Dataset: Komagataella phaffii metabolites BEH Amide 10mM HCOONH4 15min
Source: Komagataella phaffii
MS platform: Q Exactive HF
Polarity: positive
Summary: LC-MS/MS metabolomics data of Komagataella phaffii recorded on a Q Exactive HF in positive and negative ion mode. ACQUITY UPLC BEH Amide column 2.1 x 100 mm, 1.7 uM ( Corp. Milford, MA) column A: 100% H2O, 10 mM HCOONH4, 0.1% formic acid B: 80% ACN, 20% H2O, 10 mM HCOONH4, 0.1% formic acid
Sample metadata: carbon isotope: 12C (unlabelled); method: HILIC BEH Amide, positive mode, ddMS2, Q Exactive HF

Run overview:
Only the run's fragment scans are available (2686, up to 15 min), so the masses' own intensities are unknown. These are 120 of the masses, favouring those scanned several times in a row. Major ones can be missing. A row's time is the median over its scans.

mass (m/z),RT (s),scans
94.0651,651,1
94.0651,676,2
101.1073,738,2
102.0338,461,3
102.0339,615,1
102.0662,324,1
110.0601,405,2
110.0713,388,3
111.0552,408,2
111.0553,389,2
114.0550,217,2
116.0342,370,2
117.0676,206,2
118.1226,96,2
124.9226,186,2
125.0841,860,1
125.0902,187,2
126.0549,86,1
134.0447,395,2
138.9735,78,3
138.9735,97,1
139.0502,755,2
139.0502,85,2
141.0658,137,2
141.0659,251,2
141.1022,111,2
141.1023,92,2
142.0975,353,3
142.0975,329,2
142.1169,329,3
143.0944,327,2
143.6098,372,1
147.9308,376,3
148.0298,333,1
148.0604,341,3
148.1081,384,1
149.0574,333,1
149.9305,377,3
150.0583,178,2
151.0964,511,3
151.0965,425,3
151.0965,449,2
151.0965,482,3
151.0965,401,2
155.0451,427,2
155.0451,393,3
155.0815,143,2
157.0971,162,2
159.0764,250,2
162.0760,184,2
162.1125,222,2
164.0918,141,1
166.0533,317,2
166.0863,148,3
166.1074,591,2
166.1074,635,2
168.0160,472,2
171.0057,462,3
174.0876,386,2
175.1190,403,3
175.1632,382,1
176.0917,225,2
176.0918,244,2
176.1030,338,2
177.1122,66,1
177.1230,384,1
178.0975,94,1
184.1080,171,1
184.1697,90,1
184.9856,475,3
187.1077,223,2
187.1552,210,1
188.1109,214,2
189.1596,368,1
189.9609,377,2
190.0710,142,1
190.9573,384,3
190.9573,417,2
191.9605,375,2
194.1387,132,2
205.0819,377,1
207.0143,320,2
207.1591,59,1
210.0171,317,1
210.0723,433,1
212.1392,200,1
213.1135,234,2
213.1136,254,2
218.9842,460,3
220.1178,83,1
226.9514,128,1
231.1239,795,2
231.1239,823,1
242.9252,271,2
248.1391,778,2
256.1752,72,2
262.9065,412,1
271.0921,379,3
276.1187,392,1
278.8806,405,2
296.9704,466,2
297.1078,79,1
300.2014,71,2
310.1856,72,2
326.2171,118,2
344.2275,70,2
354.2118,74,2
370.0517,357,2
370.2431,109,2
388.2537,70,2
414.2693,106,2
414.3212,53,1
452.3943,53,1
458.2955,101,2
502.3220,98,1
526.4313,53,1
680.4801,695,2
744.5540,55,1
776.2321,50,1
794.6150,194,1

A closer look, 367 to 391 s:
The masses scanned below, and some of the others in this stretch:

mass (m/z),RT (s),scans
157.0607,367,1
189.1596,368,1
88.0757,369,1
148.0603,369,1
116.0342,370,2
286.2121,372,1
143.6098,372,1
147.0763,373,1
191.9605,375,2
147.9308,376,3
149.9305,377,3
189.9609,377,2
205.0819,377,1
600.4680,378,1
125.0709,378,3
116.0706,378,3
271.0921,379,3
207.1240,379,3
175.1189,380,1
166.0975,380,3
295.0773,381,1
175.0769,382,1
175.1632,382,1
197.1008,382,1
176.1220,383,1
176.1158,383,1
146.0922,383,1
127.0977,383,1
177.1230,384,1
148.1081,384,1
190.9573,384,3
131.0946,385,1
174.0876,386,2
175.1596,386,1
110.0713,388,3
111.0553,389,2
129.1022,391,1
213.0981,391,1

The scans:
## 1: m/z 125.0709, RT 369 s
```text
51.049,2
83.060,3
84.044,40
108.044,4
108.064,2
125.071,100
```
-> Ion formula C6H9N2O+; adduct and structure open. (p = 0.99).
Assigned peaks:
- 83.060 C4H7N2+ (loss of C2H2O)
- 84.044 C4H6NO+ (loss of C2H3N)
- 108.044 C6H6NO+ (loss of NH3)
- 125.071 C6H9N2O+ (precursor)

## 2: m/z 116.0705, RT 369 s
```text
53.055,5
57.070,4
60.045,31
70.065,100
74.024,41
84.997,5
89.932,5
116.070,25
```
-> Likely Proline, O=C(O)C1CCCN1 or a close isomer (C5H9NO2, [M+H]+). (p = 0.82). Likely class: Carboxylic acids and derivatives.
Candidates for C5H9NO2 [M+H]+, with the chance of each:
- 41% Proline, O=C(O)C1CCCN1
- 59% not listed
Assigned peaks:
- 57.070 C4H9+ (loss of CHNO2)
- 60.045 C2H6NO+ (loss of C3H4O)
- 70.065 C4H8N+ (loss of CH2O2)
- 74.024 C2H4NO2+ (loss of C3H6)
- 116.070 C5H10NO2+ (precursor)

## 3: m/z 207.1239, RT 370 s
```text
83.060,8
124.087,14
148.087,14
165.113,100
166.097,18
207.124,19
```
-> Likely formula C10H14N4O ([M+H]+, ion C10H15N4O+). (p = 0.81).
Assigned peaks:
- 83.060 C4H7N2+ (loss of C6H8N2O)
- 124.087 C6H10N3+ (loss of C4H5NO)
- 148.087 C8H10N3+ (loss of C2H5NO)
- 165.113 C8H13N4+ (loss of C2H2O)
- 166.097 C8H12N3O+ (loss of C2H3N)
- 207.124 C10H15N4O+ (precursor)

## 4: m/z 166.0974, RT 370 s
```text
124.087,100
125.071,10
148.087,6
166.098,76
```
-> Ion formula C8H12N3O+; adduct and structure open. (p = 1.00). Likely class: Organonitrogen compounds.
Assigned peaks:
- 124.087 C6H10N3+ (loss of C2H2O)
- 125.071 C6H9N2O+ (loss of C2H3N)
- 148.087 C8H10N3+ (loss of H2O)
- 166.098 C8H12N3O+ (precursor)

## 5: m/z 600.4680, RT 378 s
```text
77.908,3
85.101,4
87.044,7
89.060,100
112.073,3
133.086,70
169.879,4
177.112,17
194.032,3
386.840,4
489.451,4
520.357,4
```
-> [M+NH4]+ of C30H62O10: Polidocanol, CCCCCCCCCCCCOCCOCCOCCOCCOCCOCCOCCOCCOCCO, or an isomer much like it. (p = 0.92). Likely class: Organooxygen compounds.
Candidates for C30H62O10 [M+NH4]+, with the chance of each:
- 42% Polidocanol, CCCCCCCCCCCCOCCOCCOCCOCCOCCOCCOCCOCCOCCO
- 58% not listed
Assigned peaks:
- 87.044 C4H7O2+
- 89.060 C4H9O2+
- 133.086 C6H13O3+
- 177.112 C8H17O4+

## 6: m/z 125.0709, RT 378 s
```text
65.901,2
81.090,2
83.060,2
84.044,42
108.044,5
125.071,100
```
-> Ion formula C6H9N2O+; adduct and structure open. (p = 0.99).
Assigned peaks:
- 83.060 C4H7N2+ (loss of C2H2O)
- 84.044 C4H6NO+ (loss of C2H3N)
- 108.044 C6H6NO+ (loss of NH3)
- 125.071 C6H9N2O+ (precursor)

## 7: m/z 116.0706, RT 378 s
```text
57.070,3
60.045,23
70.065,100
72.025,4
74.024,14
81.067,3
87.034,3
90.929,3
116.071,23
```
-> Ion formula C5H10NO2+; adduct and structure open. May be an in-source fragment. (p = 1.00).
Assigned peaks:
- 60.045 C2H6NO+ (loss of C3H4O)
- 70.065 C4H8N+ (loss of CH2O2)
- 74.024 C2H4NO2+ (loss of C3H6)
- 116.071 C5H10NO2+ (precursor)

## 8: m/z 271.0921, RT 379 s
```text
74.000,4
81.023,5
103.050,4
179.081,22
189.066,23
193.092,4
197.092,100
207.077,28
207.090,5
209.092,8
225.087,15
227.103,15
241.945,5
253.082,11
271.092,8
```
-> Likely formula C11H14N2O6 ([M+H]+, ion C11H15N2O6+). (p = 0.87).
Assigned peaks:
- 103.050 C3H7N2O2+ (loss of C8H8O4)
- 179.081 C9H11N2O2+ (loss of C2H4O4)
- 189.066 C10H9N2O2+
- 197.092 C9H13N2O3+ (loss of C2H2O3)
- 207.077 C10H11N2O3+ (loss of CH2O2 + H2O)
- 209.092 C10H13N2O3+ (loss of CH2O3)
- 225.087 C10H13N2O4+ (loss of CH2O2)
- 227.103 C10H15N2O4+ (loss of CO2)
- 253.082 C11H13N2O5+ (loss of H2O)
- 271.092 C11H15N2O6+ (precursor)

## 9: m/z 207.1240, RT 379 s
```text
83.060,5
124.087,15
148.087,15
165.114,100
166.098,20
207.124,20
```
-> Likely formula C10H14N4O ([M+H]+, ion C10H15N4O+). (p = 0.81).
Assigned peaks:
- 83.060 C4H7N2+ (loss of C6H8N2O)
- 124.087 C6H10N3+ (loss of C4H5NO)
- 148.087 C8H10N3+ (loss of C2H5NO)
- 165.114 C8H13N4+ (loss of C2H2O)
- 166.098 C8H12N3O+ (loss of C2H3N)
- 207.124 C10H15N4O+ (precursor)

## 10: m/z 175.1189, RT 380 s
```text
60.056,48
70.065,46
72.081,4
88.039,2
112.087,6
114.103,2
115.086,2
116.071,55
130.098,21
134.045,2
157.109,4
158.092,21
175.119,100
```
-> C6H14N4O2, seen as [M+H]+. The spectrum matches Arginine, N=C(N)NCCCC(N)C(=O)O (MSI level 2). Stereochemistry is not determined.
Assigned peaks:
- 70.065 C4H8N+ (loss of C2H7N3O2)
- 72.081 C4H10N+ (loss of C2H5N3O2)
- 112.087 C5H10N3+ (loss of CH5NO2)
- 114.103 C5H12N3+ (loss of CH3NO2)
- 115.086 C5H11N2O+ (loss of CH4N2O)
- 116.071 C5H10NO2+ (loss of CH5N3)
- 130.098 C5H12N3O+ (loss of CH3NO)
- 157.109 C6H13N4O+ (loss of H2O)
- 158.092 C6H12N3O2+ (loss of NH3)
- 175.119 C6H15N4O2+ (precursor)

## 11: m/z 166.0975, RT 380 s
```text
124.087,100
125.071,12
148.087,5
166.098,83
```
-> Ion formula C8H12N3O+; adduct and structure open. (p = 1.00). Likely class: Organonitrogen compounds.
Assigned peaks:
- 124.087 C6H10N3+ (loss of C2H2O)
- 125.071 C6H9N2O+ (loss of C2H3N)
- 148.087 C8H10N3+ (loss of H2O)
- 166.098 C8H12N3O+ (precursor)

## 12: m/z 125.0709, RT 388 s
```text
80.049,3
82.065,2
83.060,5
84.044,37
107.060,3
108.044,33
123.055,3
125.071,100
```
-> Ion formula C6H9N2O+; adduct and structure open. (p = 1.00).
Assigned peaks:
- 80.049 C5H6N+ (loss of CH3NO)
- 82.065 C5H8N+ (loss of HNCO)
- 83.060 C4H7N2+ (loss of C2H2O)
- 84.044 C4H6NO+ (loss of C2H3N)
- 107.060 C6H7N2+ (loss of H2O)
- 108.044 C6H6NO+ (loss of NH3)
- 125.071 C6H9N2O+ (precursor)

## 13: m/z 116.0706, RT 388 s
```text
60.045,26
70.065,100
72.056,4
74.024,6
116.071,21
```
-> Ion formula C5H10NO2+; adduct and structure open. (p = 1.00). Likely class: Carboxylic acids and derivatives.
Assigned peaks:
- 60.045 C2H6NO+ (loss of C3H4O)
- 70.065 C4H8N+ (loss of CH2O2)
- 74.024 C2H4NO2+ (loss of C3H6)
- 116.071 C5H10NO2+ (precursor)

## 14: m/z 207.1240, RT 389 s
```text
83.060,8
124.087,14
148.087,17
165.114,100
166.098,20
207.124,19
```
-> Likely formula C10H14N4O ([M+H]+, ion C10H15N4O+). (p = 0.81).
Assigned peaks:
- 83.060 C4H7N2+ (loss of C6H8N2O)
- 124.087 C6H10N3+ (loss of C4H5NO)
- 148.087 C8H10N3+ (loss of C2H5NO)
- 165.114 C8H13N4+ (loss of C2H2O)
- 166.098 C8H12N3O+ (loss of C2H3N)
- 207.124 C10H15N4O+ (precursor)

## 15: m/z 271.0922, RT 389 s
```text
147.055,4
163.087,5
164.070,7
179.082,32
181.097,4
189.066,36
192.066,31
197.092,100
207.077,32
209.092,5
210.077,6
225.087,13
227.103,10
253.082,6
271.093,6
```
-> Likely formula C11H14N2O6 ([M+H]+, ion C11H15N2O6+). (p = 0.87).
Assigned peaks:
- 163.087 C9H11N2O+ (loss of C2H4O5)
- 164.070 C9H10NO2+ (loss of C2H5NO4)
- 179.082 C9H11N2O2+ (loss of C2H4O4)
- 189.066 C10H9N2O2+
- 192.066 C10H10NO3+ (loss of CH5NO3)
- 197.092 C9H13N2O3+ (loss of C2H2O3)
- 207.077 C10H11N2O3+ (loss of CH2O2 + H2O)
- 209.092 C10H13N2O3+ (loss of CH2O3)
- 210.077 C10H12NO4+ (loss of CH3NO2)
- 225.087 C10H13N2O4+ (loss of CH2O2)
- 227.103 C10H15N2O4+ (loss of CO2)
- 253.082 C11H13N2O5+ (loss of H2O)
- 271.093 C11H15N2O6+ (precursor)

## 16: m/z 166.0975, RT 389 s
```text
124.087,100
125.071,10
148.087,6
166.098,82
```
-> Ion formula C8H12N3O+; adduct and structure open. (p = 1.00).
Assigned peaks:
- 124.087 C6H10N3+ (loss of C2H2O)
- 125.071 C6H9N2O+ (loss of C2H3N)
- 148.087 C8H10N3+ (loss of H2O)
- 166.098 C8H12N3O+ (precursor)

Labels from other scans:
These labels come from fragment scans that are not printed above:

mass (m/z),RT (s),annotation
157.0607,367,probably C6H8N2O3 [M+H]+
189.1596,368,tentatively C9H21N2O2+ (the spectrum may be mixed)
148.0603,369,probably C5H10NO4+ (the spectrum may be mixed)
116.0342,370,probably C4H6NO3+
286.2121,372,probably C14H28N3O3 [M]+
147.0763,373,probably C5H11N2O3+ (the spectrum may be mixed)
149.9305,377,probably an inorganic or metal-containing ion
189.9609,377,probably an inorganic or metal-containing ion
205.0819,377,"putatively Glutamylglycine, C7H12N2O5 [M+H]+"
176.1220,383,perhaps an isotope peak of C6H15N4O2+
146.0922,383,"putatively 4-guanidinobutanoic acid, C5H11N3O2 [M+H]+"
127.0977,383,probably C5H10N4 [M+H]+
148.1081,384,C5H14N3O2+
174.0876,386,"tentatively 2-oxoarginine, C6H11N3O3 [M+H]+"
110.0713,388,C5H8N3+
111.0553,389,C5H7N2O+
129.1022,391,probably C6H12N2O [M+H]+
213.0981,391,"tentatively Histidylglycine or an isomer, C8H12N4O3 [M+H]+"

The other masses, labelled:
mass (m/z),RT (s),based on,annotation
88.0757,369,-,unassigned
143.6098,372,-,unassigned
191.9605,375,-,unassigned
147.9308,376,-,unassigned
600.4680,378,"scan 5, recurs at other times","Polidocanol or an isomer, C30H62O10 [M+NH4]+, usually a lab contaminant (perhaps background, or a peak's tail)"
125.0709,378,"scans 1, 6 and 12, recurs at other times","C6H9N2O+ (perhaps background, or a peak's tail)"
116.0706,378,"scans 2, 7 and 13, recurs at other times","likely Proline or an isomer, C5H9NO2 [M+H]+ (perhaps background, or a peak's tail)"
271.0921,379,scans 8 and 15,probably C11H14N2O6 [M+H]+
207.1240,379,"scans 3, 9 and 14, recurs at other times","probably C10H14N4O [M+H]+ (perhaps background, or a peak's tail)"
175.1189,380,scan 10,"putatively Arginine, C6H14N4O2 [M+H]+"
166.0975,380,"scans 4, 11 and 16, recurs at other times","C8H12N3O+ (perhaps background, or a peak's tail)"
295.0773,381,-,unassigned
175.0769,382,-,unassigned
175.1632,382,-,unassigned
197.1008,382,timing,probably [M+Na]+ of the molecule that gives 175.1189 (putatively Arginine)
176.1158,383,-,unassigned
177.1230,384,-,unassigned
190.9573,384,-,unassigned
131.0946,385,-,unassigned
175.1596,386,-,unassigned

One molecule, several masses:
- At 380 s, 2 masses probably come from one molecule, putatively Arginine (C6H14N4O2): 175.1189 [M+H]+ and 197.1008 [M+Na]+.